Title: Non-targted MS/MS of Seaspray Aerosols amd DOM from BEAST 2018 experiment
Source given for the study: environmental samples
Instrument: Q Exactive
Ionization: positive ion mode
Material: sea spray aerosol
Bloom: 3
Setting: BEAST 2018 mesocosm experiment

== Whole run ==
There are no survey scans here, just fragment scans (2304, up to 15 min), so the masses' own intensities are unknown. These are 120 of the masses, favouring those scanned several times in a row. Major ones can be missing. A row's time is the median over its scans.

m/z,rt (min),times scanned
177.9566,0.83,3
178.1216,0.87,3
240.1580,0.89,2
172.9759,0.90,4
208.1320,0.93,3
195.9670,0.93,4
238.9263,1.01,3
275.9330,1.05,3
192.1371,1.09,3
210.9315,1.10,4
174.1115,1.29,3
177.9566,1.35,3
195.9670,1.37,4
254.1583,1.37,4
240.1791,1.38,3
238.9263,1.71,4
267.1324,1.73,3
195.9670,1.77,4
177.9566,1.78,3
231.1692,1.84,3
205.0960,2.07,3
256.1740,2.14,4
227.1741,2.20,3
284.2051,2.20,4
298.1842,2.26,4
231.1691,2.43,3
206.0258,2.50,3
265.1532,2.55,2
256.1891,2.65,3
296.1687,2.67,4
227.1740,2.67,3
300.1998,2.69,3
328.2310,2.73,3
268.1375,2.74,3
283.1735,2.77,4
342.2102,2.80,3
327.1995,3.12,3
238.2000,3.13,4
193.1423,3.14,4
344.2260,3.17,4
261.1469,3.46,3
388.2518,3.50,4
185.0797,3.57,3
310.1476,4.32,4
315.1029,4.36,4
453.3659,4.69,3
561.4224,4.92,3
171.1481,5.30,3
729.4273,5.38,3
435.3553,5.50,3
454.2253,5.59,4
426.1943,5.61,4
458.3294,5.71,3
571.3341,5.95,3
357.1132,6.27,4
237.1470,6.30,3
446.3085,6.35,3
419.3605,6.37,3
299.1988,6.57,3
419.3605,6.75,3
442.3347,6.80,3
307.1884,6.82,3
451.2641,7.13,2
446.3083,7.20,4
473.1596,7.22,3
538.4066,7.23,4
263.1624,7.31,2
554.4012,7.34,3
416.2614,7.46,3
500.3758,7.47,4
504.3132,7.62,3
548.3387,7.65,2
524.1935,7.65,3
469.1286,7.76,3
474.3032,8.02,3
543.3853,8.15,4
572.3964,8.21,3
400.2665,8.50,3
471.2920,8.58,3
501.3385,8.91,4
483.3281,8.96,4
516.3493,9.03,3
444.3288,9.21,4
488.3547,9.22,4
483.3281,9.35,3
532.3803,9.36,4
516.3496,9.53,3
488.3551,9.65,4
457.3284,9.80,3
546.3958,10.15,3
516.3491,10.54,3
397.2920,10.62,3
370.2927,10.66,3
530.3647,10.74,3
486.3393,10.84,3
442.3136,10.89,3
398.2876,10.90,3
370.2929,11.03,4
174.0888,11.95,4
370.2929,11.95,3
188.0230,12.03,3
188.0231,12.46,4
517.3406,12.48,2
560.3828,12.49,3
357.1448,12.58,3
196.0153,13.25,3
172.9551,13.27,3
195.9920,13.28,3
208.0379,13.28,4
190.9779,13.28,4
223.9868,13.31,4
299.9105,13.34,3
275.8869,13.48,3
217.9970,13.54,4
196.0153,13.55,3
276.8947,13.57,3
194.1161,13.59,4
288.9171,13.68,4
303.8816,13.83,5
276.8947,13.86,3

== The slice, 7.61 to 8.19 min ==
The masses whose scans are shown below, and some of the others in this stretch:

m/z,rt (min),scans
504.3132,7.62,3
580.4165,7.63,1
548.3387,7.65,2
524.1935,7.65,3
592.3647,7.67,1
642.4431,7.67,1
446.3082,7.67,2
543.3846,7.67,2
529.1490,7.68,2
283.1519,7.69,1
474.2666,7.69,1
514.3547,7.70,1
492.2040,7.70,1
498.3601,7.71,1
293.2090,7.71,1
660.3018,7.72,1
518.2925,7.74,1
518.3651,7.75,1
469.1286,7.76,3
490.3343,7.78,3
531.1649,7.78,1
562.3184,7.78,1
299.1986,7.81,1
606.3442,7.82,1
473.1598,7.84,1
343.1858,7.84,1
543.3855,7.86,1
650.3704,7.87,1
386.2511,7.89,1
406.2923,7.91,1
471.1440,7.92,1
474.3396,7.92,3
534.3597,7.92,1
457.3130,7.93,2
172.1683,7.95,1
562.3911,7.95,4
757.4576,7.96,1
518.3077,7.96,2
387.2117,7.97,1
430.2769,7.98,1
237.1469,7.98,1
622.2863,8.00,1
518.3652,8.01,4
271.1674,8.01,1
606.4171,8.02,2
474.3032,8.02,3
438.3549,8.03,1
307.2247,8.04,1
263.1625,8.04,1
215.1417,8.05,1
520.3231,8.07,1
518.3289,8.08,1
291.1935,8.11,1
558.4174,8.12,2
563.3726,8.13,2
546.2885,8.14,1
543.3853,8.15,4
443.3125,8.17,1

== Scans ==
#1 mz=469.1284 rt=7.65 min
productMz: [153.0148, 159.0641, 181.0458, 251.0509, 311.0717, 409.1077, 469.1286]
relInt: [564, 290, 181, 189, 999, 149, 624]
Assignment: Likely formula C19H26O12 ([M+Na]+, ion C19H26NaO12+). (p = 0.99). Likely class: Carboxylic acids and derivatives.
Annotated peaks: 153.0148: C5H6NaO4+; 159.0641: C7H11O4+; 181.0458: C7H10NaO4+; 251.0509: C10H12NaO6+; 311.0717: C12H16NaO8+; 409.1077: C17H22NaO10+ loss of C2H4O2; 469.1286: C19H26NaO12+ (precursor)

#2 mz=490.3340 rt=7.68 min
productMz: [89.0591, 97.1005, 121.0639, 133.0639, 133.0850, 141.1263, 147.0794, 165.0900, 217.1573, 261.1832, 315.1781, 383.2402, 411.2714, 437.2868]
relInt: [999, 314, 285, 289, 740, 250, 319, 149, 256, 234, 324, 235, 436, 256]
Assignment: Likely formula C25H44O8 ([M+NH4]+, ion C25H48NO8+). (p = 0.99).
Annotated peaks: 89.0591: C4H9O2+; 97.1005: C7H13+; 121.0639: C8H9O+; 133.0639: C9H9O+; 133.0850: C6H13O3+; 141.1263: C9H17O+; 147.0794: C10H11O+; 165.0900: C10H13O2+; 217.1573: C15H21O+; 261.1832: C17H25O2+; 315.1781: C16H27O6+; 411.2714: C23H39O6+; 437.2868: C25H41O6+ loss of 2 H2O + NH3

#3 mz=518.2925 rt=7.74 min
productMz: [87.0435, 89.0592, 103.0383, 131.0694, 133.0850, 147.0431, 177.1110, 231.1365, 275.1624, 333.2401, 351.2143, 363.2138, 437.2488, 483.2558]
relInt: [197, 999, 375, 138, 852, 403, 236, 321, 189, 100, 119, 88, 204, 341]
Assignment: Likely formula C25H40O10 ([M+NH4]+, ion C25H44NO10+). (p = 0.82).
Annotated peaks: 87.0435: C4H7O2+; 89.0592: C4H9O2+; 103.0383: C4H7O3+; 131.0694: C6H11O3+; 133.0850: C6H13O3+; 147.0431: C9H7O2+; 177.1110: C8H17O4+; 231.1365: C15H19O2+; 275.1624: C17H23O3+; 333.2401: C21H33O3+; 351.2143: C20H31O5+; 483.2558: C25H39O9+ loss of H2O + NH3

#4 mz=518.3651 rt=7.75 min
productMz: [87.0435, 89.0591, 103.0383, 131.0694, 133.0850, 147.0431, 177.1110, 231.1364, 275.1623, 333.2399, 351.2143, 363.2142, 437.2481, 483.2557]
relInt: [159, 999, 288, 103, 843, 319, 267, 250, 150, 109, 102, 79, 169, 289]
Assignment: Likely formula C27H48O8 ([M+NH4]+, ion C27H52NO8+). (p = 0.95).
Annotated peaks: 87.0435: C4H7O2+; 103.0383: C4H7O3+; 131.0694: C6H11O3+; 147.0431: C9H7O2+; 231.1364: C15H19O2+; 275.1623: C17H23O3+

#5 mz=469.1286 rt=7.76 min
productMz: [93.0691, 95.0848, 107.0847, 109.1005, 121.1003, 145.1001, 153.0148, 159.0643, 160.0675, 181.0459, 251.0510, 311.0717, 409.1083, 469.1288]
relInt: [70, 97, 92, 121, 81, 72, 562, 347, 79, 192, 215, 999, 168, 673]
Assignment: Likely formula C19H26O12 ([M+Na]+, ion C19H26NaO12+). (p = 0.96). Likely class: Carboxylic acids and derivatives.
Annotated peaks: 93.0691: C7H9+; 95.0848: C7H11+; 107.0847: C8H11+; 109.1005: C8H13+; 121.1003: C9H13+; 145.1001: C11H13+; 153.0148: C5H6NaO4+; 159.0643: C7H11O4+; 181.0459: C7H10NaO4+; 251.0510: C10H12NaO6+; 311.0717: C12H16NaO8+; 409.1083: C17H22NaO10+ loss of C2H4O2; 469.1288: C19H26NaO12+ (precursor)

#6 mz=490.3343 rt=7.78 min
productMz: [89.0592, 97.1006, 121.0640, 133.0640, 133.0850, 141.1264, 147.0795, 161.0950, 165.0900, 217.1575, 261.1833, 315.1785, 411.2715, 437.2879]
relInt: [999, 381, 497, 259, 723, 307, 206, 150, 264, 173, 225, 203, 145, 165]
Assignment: Likely formula C25H44O8 ([M+NH4]+, ion C25H48NO8+). (p = 0.99).
Annotated peaks: 89.0592: C4H9O2+; 97.1006: C7H13+; 121.0640: C8H9O+; 133.0640: C9H9O+; 133.0850: C6H13O3+; 141.1264: C9H17O+; 147.0795: C10H11O+; 161.0950: C11H13O+; 165.0900: C10H13O2+; 217.1575: C15H21O+; 261.1833: C17H25O2+; 315.1785: C16H27O6+; 411.2715: C23H39O6+; 437.2879: C25H41O6+ loss of 2 H2O + NH3

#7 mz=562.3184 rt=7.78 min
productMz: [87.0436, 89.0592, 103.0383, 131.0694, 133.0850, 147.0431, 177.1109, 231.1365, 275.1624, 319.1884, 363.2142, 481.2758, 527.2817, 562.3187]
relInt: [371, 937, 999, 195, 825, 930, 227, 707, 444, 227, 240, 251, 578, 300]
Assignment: Likely formula C27H44O11 ([M+NH4]+, ion C27H48NO11+). (p = 0.87).
Annotated peaks: 87.0436: C4H7O2+; 89.0592: C4H9O2+; 103.0383: C4H7O3+; 131.0694: C6H11O3+; 133.0850: C6H13O3+; 147.0431: C9H7O2+; 177.1109: C8H17O4+; 231.1365: C15H19O2+; 275.1624: C17H23O3+; 481.2758: C26H41O8+; 527.2817: C27H43O10+ loss of H2O + NH3; 562.3187: C27H48NO11+ (precursor)

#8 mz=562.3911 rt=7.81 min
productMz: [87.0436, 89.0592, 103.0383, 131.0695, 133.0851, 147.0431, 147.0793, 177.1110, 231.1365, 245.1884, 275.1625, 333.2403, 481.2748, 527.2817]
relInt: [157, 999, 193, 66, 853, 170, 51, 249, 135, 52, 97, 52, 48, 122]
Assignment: Likely formula C29H52O9 ([M+NH4]+, ion C29H56NO9+). (p = 0.94).
Annotated peaks: 87.0436: C4H7O2+; 89.0592: C4H9O2+; 103.0383: C4H7O3+; 131.0695: C6H11O3+; 133.0851: C6H13O3+; 147.0431: C9H7O2+; 147.0793: C10H11O+; 177.1110: C8H17O4+; 231.1365: C15H19O2+; 245.1884: C17H25O+; 275.1625: C17H23O3+

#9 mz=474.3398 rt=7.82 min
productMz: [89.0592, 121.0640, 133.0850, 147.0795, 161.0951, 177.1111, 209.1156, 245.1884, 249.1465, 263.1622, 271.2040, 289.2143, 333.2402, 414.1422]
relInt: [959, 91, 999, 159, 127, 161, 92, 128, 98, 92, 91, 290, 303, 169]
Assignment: Ion formula probably C25H48NO7+. This ion alone may not settle the call. (p = 0.82).
Annotated peaks: 121.0640: C8H9O+; 147.0795: C10H11O+; 161.0951: C11H13O+; 209.1156: C12H17O3+; 245.1884: C17H25O+; 249.1465: C15H21O3+

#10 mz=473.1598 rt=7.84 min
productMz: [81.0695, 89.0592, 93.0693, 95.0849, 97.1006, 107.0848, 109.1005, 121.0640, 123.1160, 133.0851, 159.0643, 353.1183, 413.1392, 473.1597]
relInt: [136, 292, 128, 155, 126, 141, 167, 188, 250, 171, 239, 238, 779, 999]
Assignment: Likely formula C19H30O12 ([M+Na]+, ion C19H30NaO12+). (p = 0.88). Likely class: Carboxylic acids and derivatives. A better scan would help confirm this.
Annotated peaks: 81.0695: C6H9+; 89.0592: C4H9O2+; 93.0693: C7H9+; 95.0849: C7H11+; 97.1006: C7H13+; 107.0848: C8H11+; 109.1005: C8H13+; 121.0640: C8H9O+; 123.1160: C9H15+; 133.0851: C6H13O3+; 159.0643: C7H11O4+; 353.1183: C15H22NaO8+; 413.1392: C17H26NaO10+ loss of C2H4O2; 473.1597: C19H30NaO12+ (precursor)
Candidates for C19H30O12 [M+Na]+, with the chance of each: CC(=O)OCC(COC(C)=O)OCC(COC(COC(C)=O)COC(C)=O)OC(C)=O (18%); CC(=O)OCC(COCC(COC(C)=O)OC(COC(C)=O)COC(C)=O)OC(C)=O (9%); CC(=O)OCC(COCC(COCC(COC(C)=O)OC(C)=O)OC(C)=O)OC(C)=O (in silico) (3%); not listed (70%)

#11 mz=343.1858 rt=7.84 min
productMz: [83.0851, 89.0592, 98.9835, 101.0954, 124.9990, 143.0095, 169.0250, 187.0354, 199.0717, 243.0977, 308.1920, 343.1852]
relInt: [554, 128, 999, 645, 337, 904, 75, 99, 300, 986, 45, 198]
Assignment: [M+H]+ of C14H31O7P; a weak lead is bis(2-butoxyethyl) 2-hydroxyethyl phosphate, CCCCOCCOP(=O)(OCCO)OCCOCCCC or something close to it. (p = 0.52). Likely class: Organic phosphoric acids and derivatives.
Annotated peaks: 83.0851: C6H11+; 89.0592: C4H9O2+; 98.9835: H4O4P+; 101.0954: C6H13O+; 124.9990: C2H6O4P+; 143.0095: C2H8O5P+; 169.0250: C4H10O5P+; 187.0354: C4H12O6P+; 199.0717: C6H16O5P+; 243.0977: C8H20O6P+; 343.1852: C14H32O7P+ (precursor)
Candidates for C14H31O7P [M+H]+, with the chance of each: bis(2-butoxyethyl) 2-hydroxyethyl phosphate, CCCCOCCOP(=O)(OCCO)OCCOCCCC (48%); CCCCOCCOCCOP(=O)(O)OCCOCCCC (in silico) (5%); not listed (47%)

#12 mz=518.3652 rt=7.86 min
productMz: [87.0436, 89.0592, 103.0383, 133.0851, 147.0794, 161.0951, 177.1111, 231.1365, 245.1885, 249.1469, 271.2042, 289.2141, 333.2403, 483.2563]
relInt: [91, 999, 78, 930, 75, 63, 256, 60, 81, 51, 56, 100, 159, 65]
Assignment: Likely formula C27H48O8 ([M+NH4]+, ion C27H52NO8+). (p = 0.94).
Annotated peaks: 87.0436: C4H7O2+; 103.0383: C4H7O3+; 147.0794: C10H11O+; 161.0951: C11H13O+; 231.1365: C15H19O2+; 245.1885: C17H25O+; 249.1469: C15H21O3+; 271.2042: C19H27O+

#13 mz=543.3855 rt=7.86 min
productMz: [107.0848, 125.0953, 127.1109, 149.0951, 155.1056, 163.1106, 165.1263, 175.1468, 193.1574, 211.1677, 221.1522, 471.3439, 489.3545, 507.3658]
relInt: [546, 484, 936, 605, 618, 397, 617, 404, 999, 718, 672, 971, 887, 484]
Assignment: Likely formula C30H54O8 ([M+H]+, ion C30H55O8+). (p = 0.93). Likely class: Prenol lipids.
Annotated peaks: 107.0848: C8H11+; 125.0953: C8H13O+; 127.1109: C8H15O+; 149.0951: C10H13O+; 155.1056: C9H15O2+; 163.1106: C11H15O+; 165.1263: C11H17O+; 175.1468: C13H19+; 193.1574: C13H21O+; 211.1677: C13H23O2+; 221.1522: C14H21O2+; 471.3439: C30H47O4+; 489.3545: C30H49O5+ loss of 3 H2O; 507.3658: C30H51O6+ loss of 2 H2O

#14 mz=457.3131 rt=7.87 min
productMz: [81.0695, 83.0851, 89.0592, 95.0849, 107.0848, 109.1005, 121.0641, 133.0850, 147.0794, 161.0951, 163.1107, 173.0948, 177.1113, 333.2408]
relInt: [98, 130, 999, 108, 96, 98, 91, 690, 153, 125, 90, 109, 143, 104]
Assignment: Likely formula C25H44O7 ([M+H]+, ion C25H45O7+). (p = 0.87).
Annotated peaks: 81.0695: C6H9+; 83.0851: C6H11+; 95.0849: C7H11+; 107.0848: C8H11+; 109.1005: C8H13+; 121.0641: C8H9O+; 147.0794: C10H11O+; 161.0951: C11H13O+; 163.1107: C11H15O+; 173.0948: C12H13O+

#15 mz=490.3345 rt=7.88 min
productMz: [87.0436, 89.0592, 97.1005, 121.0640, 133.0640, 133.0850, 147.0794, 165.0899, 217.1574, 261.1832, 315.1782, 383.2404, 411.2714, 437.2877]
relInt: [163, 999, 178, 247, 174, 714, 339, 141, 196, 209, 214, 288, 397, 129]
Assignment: Likely formula C25H44O8 ([M+NH4]+, ion C25H48NO8+). (p = 0.97).
Annotated peaks: 87.0436: C4H7O2+; 89.0592: C4H9O2+; 97.1005: C7H13+; 121.0640: C8H9O+; 133.0640: C9H9O+; 133.0850: C6H13O3+; 147.0794: C10H11O+; 165.0899: C10H13O2+; 217.1574: C15H21O+; 261.1832: C17H25O2+; 315.1782: C16H27O6+; 411.2714: C23H39O6+; 437.2877: C25H41O6+ loss of 2 H2O + NH3

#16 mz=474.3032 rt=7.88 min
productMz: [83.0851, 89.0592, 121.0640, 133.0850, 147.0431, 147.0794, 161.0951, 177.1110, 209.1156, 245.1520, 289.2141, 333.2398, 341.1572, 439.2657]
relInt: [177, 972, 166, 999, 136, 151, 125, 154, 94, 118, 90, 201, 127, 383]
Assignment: Likely formula C24H40O8 ([M+NH4]+, ion C24H44NO8+). (p = 0.94).
Annotated peaks: 83.0851: C6H11+; 89.0592: C4H9O2+; 121.0640: C8H9O+; 133.0850: C6H13O3+; 147.0431: C9H7O2+; 147.0794: C10H11O+; 161.0951: C11H13O+; 177.1110: C8H17O4+; 209.1156: C12H17O3+; 245.1520: C16H21O2+; 333.2398: C21H33O3+; 439.2657: C24H39O7+ loss of H2O + NH3

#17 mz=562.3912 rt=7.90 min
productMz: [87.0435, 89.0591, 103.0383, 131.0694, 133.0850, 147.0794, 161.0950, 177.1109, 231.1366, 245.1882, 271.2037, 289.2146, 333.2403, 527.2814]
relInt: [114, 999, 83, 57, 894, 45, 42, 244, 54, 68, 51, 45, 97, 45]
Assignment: Likely formula C29H52O9 ([M+NH4]+, ion C29H56NO9+). (p = 0.97).
Annotated peaks: 87.0435: C4H7O2+; 89.0591: C4H9O2+; 103.0383: C4H7O3+; 131.0694: C6H11O3+; 133.0850: C6H13O3+; 147.0794: C10H11O+; 161.0950: C11H13O+; 177.1109: C8H17O4+; 231.1366: C15H19O2+; 245.1882: C17H25O+; 271.2037: C19H27O+; 289.2146: C19H29O2+

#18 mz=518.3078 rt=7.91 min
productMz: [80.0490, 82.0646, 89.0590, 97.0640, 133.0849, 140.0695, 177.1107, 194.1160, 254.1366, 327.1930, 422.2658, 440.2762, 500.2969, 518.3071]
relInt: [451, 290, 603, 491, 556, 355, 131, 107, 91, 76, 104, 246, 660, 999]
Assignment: Composition C29H44NO7+; not identified further. (p = 0.94).
Annotated peaks: 80.0490: C5H6N+; 82.0646: C5H8N+; 97.0640: C6H9O+; 140.0695: C7H10NO2+; 194.1160: C11H16NO2+; 254.1366: C13H20NO4+; 327.1930: C21H27O3+; 422.2658: C27H36NO3+; 440.2762: C27H38NO4+ loss of C2H6O3; 500.2969: C29H42NO6+ loss of H2O; 518.3071: C29H44NO7+ (precursor)

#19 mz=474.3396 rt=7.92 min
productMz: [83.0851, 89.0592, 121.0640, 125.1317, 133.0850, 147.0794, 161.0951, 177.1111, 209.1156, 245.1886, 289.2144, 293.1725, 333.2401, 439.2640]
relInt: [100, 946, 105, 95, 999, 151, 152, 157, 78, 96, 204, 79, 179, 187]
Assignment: Ion formula probably C25H48NO7+. This ion alone may not settle the call. (p = 0.80).
Annotated peaks: 83.0851: C6H11+; 121.0640: C8H9O+; 125.1317: C9H17+; 147.0794: C10H11O+; 161.0951: C11H13O+; 209.1156: C12H17O3+; 245.1886: C17H25O+

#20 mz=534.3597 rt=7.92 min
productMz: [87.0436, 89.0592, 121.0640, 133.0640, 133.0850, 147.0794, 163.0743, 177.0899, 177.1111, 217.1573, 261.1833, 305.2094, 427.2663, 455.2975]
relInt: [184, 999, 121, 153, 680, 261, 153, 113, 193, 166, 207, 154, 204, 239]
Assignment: Likely formula C27H48O9 ([M+NH4]+, ion C27H52NO9+). (p = 0.96).
Annotated peaks: 87.0436: C4H7O2+; 89.0592: C4H9O2+; 121.0640: C8H9O+; 133.0640: C9H9O+; 133.0850: C6H13O3+; 147.0794: C10H11O+; 163.0743: C10H11O2+; 177.0899: C11H13O2+; 177.1111: C8H17O4+; 217.1573: C15H21O+; 261.1833: C17H25O2+; 455.2975: C25H43O7+

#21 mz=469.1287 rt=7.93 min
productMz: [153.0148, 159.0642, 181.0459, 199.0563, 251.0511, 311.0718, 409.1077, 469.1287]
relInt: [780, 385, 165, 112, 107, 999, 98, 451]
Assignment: Likely formula C19H26O12 ([M+Na]+, ion C19H26NaO12+). (p = 0.99). Likely class: Carboxylic acids and derivatives.
Annotated peaks: 153.0148: C5H6NaO4+; 159.0642: C7H11O4+; 181.0459: C7H10NaO4+; 199.0563: C7H12NaO5+; 251.0511: C10H12NaO6+; 311.0718: C12H16NaO8+; 409.1077: C17H22NaO10+ loss of C2H4O2; 469.1287: C19H26NaO12+ (precursor)

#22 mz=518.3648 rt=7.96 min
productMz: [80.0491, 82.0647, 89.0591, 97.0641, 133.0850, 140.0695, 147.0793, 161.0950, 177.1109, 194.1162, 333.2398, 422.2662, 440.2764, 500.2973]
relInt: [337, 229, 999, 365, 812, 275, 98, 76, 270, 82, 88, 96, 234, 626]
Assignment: Ion formula probably C27H52NO8+. (p = 0.56).
Annotated peaks: 80.0491: C5H6N+; 82.0647: C5H8N+; 97.0641: C6H9O+; 140.0695: C7H10NO2+; 147.0793: C10H11O+; 161.0950: C11H13O+; 194.1162: C11H16NO2+

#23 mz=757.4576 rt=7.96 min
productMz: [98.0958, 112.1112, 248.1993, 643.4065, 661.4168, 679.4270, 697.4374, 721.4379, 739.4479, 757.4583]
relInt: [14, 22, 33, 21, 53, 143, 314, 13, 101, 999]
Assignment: Likely formula C42H64N2O10 ([M+H]+, ion C42H65N2O10+). (p = 0.73).
Annotated peaks: 98.0958: C6H12N+; 112.1112: C7H14N+; 248.1993: C16H26NO+; 643.4065: C40H55N2O5+; 661.4168: C40H57N2O6+; 679.4270: C40H59N2O7+ loss of C2H6O3; 697.4374: C40H61N2O8+ loss of C2H4O2; 721.4379: C42H61N2O8+ loss of 2 H2O; 739.4479: C42H63N2O9+ loss of H2O; 757.4583: C42H65N2O10+ (precursor)
Candidates for C42H64N2O10 [M+H]+, with the chance of each: CNCCNCC1(O)C2OC(=O)C=C2C2C(CC3(O)C2(C)CCC2C3(O)CC3CC(C(C)C4CCCC4)CCC4C(O)CCC2(C=O)C34OC(C)=O)C1O (in silico) (5%); CNCCNCC1(O)C2OC(=O)C=C2C2C(CC3(OC(C)=O)C2(C)CCC2C3(O)CC3CC(C(C)C4CCCC4)CCC4C(O)CCC2(C=O)C34O)C1O (in silico) (3%); CNCCNCC1(O)C2OC(=O)C=C2C2C(CC3(O)C2(C)CCC2C3(O)CC3CC(C(C)C4CCCC4)CCC4C(OC(C)=O)CCC2(C=O)C34O)C1O (in silico) (3%); not listed (89%)

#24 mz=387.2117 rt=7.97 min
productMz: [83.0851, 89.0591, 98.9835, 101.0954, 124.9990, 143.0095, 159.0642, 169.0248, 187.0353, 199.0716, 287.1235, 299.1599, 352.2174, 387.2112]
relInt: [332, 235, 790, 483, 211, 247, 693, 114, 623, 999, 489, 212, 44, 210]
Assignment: Likely formula C16H35O8P ([M+H]+, ion C16H36O8P+). (p = 0.84). Likely class: Organic phosphoric acids and derivatives.
Annotated peaks: 83.0851: C6H11+; 89.0591: C4H9O2+; 98.9835: H4O4P+; 101.0954: C6H13O+; 124.9990: C2H6O4P+; 143.0095: C2H8O5P+; 159.0642: C7H11O4+; 169.0248: C4H10O5P+; 187.0353: C4H12O6P+; 199.0716: C6H16O5P+; 287.1235: C10H24O7P+; 299.1599: C12H28O6P+ loss of C4H8O2; 387.2112: C16H36O8P+ (precursor)
Candidates for C16H35O8P [M+H]+, with the chance of each: CCCCOCCOP(=O)(OCCOCCO)OCCOCCCC (in silico) (21%); not listed (79%)

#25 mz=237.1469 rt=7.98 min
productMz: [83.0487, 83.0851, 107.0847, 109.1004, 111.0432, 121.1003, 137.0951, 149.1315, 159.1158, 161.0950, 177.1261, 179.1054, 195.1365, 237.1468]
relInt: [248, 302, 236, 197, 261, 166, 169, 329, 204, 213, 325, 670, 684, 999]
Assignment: Likely formula C14H20O3 ([M+H]+, ion C14H21O3+). (p = 0.78).
Annotated peaks: 83.0487: C5H7O+; 83.0851: C6H11+; 107.0847: C8H11+; 109.1004: C8H13+; 111.0432: C6H7O2+; 121.1003: C9H13+; 137.0951: C9H13O+; 149.1315: C11H17+ loss of C3H4O3; 159.1158: C12H15+ loss of C2H6O3; 161.0950: C11H13O+ loss of C3H8O2; 177.1261: C12H17O+ loss of C2H4O2; 179.1054: C11H15O2+ loss of C3H6O; 195.1365: C12H19O2+ loss of C2H2O; 237.1468: C14H21O3+ (precursor)

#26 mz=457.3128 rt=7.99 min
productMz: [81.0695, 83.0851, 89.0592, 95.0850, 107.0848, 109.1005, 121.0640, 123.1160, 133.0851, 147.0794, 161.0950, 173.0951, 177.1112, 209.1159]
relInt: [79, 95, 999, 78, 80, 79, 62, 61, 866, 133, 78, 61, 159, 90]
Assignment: Likely formula C25H44O7 ([M+H]+, ion C25H45O7+). (p = 0.88).
Annotated peaks: 81.0695: C6H9+; 83.0851: C6H11+; 95.0850: C7H11+; 107.0848: C8H11+; 109.1005: C8H13+; 121.0640: C8H9O+; 123.1160: C9H15+; 147.0794: C10H11O+; 161.0950: C11H13O+; 173.0951: C12H13O+; 209.1159: C12H17O3+

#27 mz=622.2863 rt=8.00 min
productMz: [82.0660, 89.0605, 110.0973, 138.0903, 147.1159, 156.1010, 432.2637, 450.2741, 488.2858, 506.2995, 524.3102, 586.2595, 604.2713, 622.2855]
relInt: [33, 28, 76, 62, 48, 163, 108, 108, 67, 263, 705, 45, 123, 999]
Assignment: Losses from the precursor: H3PO4 to 524.3102. Fragments with one fitting formula: 156.1010 C8H14NO2+, 147.1159 C11H15+, 138.0903 C8H12NO+. No formula scored well. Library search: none.

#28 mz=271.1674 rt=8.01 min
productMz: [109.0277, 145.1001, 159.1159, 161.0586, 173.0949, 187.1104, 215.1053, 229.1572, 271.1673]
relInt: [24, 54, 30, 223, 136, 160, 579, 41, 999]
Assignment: Composition C18H23O2+; not identified further. (p = 1.00).
Annotated peaks: 109.0277: C6H5O2+; 145.1001: C11H13+; 159.1159: C12H15+; 161.0586: C10H9O2+; 173.0949: C12H13O+ loss of C6H10O; 187.1104: C13H15O+ loss of C5H8O; 215.1053: C14H15O2+ loss of C4H8; 229.1572: C16H21O+ loss of C2H2O; 271.1673: C18H23O2+ (precursor)

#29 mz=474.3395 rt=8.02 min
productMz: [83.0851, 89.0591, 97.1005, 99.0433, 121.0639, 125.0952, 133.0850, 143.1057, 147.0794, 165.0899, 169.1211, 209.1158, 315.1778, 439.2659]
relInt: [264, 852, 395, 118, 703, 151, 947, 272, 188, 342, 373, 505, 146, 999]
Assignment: Ion formula probably C25H48NO7+. This ion alone may not settle the call. (p = 0.81).
Annotated peaks: 83.0851: C6H11+; 97.1005: C7H13+; 99.0433: C5H7O2+; 121.0639: C8H9O+; 125.0952: C8H13O+; 143.1057: C8H15O2+; 147.0794: C10H11O+; 165.0899: C10H13O2+; 169.1211: C10H17O2+; 209.1158: C12H17O3+; 315.1778: C16H27O6+

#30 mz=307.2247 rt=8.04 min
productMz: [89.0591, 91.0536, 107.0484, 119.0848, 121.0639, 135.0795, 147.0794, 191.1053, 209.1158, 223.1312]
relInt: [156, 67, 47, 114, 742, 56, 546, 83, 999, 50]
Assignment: Composition C19H31O3+; not identified further. (p = 1.00).
Annotated peaks: 91.0536: C7H7+; 107.0484: C7H7O+; 119.0848: C9H11+; 121.0639: C8H9O+; 135.0795: C9H11O+; 147.0794: C10H11O+; 191.1053: C12H15O2+; 209.1158: C12H17O3+ loss of C7H14; 223.1312: C13H19O3+ loss of C6H12

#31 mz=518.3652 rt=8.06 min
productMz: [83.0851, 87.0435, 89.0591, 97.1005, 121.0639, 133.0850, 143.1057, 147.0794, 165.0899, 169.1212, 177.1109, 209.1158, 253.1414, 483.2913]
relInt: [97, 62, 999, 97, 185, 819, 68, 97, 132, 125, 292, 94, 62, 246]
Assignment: Likely formula C27H48O8 ([M+NH4]+, ion C27H52NO8+). (p = 0.97).
Annotated peaks: 83.0851: C6H11+; 87.0435: C4H7O2+; 97.1005: C7H13+; 121.0639: C8H9O+; 143.1057: C8H15O2+; 147.0794: C10H11O+; 165.0899: C10H13O2+; 169.1212: C10H17O2+; 209.1158: C12H17O3+; 253.1414: C14H21O4+

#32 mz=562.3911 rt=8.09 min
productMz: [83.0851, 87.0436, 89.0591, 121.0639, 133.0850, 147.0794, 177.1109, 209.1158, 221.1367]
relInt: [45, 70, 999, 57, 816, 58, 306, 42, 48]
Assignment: Likely formula C29H52O9 ([M+NH4]+, ion C29H56NO9+). (p = 0.97).
Annotated peaks: 83.0851: C6H11+; 87.0436: C4H7O2+; 89.0591: C4H9O2+; 121.0639: C8H9O+; 133.0850: C6H13O3+; 147.0794: C10H11O+; 177.1109: C8H17O4+; 209.1158: C12H17O3+; 221.1367: C10H21O5+

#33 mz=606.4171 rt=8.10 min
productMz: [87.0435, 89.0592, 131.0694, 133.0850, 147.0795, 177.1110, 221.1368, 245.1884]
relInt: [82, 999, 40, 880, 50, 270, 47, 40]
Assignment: Likely formula C31H56O10 ([M+NH4]+, ion C31H60NO10+). (p = 0.97).
Annotated peaks: 87.0435: C4H7O2+; 89.0592: C4H9O2+; 131.0694: C6H11O3+; 133.0850: C6H13O3+; 147.0795: C10H11O+; 177.1110: C8H17O4+; 221.1368: C10H21O5+; 245.1884: C17H25O+

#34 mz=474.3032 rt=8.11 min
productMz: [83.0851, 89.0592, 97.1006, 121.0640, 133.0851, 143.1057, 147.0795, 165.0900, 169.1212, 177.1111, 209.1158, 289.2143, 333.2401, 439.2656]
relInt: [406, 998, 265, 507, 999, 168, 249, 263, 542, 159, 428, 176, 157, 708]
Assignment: Likely formula C24H40O8 ([M+NH4]+, ion C24H44NO8+). (p = 0.97).
Annotated peaks: 83.0851: C6H11+; 89.0592: C4H9O2+; 97.1006: C7H13+; 121.0640: C8H9O+; 133.0851: C6H13O3+; 143.1057: C8H15O2+; 147.0795: C10H11O+; 165.0900: C10H13O2+; 169.1212: C10H17O2+; 177.1111: C8H17O4+; 209.1158: C12H17O3+; 333.2401: C21H33O3+; 439.2656: C24H39O7+ loss of H2O + NH3

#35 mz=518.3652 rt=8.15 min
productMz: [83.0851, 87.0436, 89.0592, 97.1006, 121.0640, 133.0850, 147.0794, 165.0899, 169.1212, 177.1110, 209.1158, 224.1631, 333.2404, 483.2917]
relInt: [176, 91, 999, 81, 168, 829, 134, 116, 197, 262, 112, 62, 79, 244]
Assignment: Likely formula C27H48O8 ([M+NH4]+, ion C27H52NO8+). (p = 0.97).
Annotated peaks: 83.0851: C6H11+; 87.0436: C4H7O2+; 97.1006: C7H13+; 121.0640: C8H9O+; 147.0794: C10H11O+; 165.0899: C10H13O2+; 169.1212: C10H17O2+; 209.1158: C12H17O3+; 224.1631: C13H22NO2+

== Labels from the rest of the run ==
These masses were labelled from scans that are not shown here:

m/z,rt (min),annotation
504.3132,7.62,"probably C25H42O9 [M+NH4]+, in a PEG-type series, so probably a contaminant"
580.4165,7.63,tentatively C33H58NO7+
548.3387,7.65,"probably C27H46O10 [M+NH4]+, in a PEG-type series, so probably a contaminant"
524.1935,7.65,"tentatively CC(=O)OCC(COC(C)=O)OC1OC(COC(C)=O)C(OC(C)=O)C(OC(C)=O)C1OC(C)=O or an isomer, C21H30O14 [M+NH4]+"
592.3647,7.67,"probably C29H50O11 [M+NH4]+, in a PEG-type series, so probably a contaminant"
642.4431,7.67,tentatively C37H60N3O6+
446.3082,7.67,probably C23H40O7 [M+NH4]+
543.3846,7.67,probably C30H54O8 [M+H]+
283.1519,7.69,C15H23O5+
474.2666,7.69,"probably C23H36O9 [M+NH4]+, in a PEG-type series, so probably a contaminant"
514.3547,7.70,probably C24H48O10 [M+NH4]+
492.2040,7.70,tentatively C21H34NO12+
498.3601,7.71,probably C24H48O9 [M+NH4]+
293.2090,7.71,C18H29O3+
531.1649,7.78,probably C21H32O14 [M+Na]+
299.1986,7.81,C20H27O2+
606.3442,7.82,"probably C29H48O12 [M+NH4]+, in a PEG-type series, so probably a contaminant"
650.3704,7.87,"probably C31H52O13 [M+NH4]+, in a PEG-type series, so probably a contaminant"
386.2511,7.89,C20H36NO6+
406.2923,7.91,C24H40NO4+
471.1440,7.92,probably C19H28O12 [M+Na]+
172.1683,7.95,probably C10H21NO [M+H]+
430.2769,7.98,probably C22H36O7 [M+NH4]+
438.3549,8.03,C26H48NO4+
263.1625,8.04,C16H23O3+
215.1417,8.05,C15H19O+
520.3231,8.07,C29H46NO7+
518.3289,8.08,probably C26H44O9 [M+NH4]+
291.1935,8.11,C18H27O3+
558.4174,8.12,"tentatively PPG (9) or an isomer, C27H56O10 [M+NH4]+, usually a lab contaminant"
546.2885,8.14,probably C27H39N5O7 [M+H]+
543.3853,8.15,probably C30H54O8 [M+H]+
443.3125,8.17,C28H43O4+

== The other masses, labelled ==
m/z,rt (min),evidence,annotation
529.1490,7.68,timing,probably [M+Na]+ of the molecule that gives 524.1935 (C21H30O14)
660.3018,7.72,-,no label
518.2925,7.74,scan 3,"probably C25H40O10 [M+NH4]+, in a PEG-type series, so probably a contaminant"
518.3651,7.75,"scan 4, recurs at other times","probably C27H48O8 [M+NH4]+ (perhaps background, or a peak's tail)"
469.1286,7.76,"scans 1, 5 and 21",probably C19H26O12 [M+Na]+
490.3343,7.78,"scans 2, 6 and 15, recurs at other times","probably C25H44O8 [M+NH4]+ (perhaps background, or a peak's tail)"
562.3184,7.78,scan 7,"probably C27H44O11 [M+NH4]+, in a PEG-type series, so probably a contaminant"
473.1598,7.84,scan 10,probably C19H30O12 [M+Na]+
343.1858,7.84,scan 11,"tentatively bis(2-butoxyethyl) 2-hydroxyethyl phosphate or an isomer, C14H31O7P [M+H]+, usually a lab contaminant"
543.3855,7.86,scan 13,probably C30H54O8 [M+H]+
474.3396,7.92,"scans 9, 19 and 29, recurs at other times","tentatively C25H48NO7+ (perhaps background, or a peak's tail)"
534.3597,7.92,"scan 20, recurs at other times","probably C27H48O9 [M+NH4]+ (perhaps background, or a peak's tail)"
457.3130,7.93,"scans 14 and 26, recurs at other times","probably C25H44O7 [M+H]+ (perhaps background, or a peak's tail)"
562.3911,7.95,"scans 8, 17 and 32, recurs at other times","probably C29H52O9 [M+NH4]+ (perhaps background, or a peak's tail)"
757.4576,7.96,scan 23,probably C42H64N2O10 [M+H]+
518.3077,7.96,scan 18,C29H44NO7+
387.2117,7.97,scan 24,probably C16H35O8P [M+H]+
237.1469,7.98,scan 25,probably C14H20O3 [M+H]+
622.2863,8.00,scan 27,no label
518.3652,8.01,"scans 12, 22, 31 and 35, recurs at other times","probably C27H48O8 [M+NH4]+ (perhaps background, or a peak's tail)"
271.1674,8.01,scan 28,C18H23O2+
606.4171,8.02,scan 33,probably C31H56O10 [M+NH4]+
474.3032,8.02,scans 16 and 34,probably C24H40O8 [M+NH4]+
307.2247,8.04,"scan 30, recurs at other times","C19H31O3+ (perhaps background, or a peak's tail)"
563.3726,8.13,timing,"probably [M+Na]+ of the molecule that gives 558.4174 (tentatively PPG (9) or an isomer), usually a lab contaminant"

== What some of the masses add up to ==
- At 7.65 min, 2 masses probably come from one molecule, tentatively CC(=O)OCC(COC(C)=O)OC1OC(COC(C)=O)C(OC(C)=O)C(OC(C)=O)C1OC(C)=O or an isomer (C21H30O14): 524.1935 [M+NH4]+ and 529.1490 [M+Na]+.
- At 8.12 min, 2 masses probably come from one molecule, tentatively PPG (9) or an isomer (C27H56O10), usually a lab contaminant: 558.4174 [M+NH4]+ and 563.3726 [M+Na]+.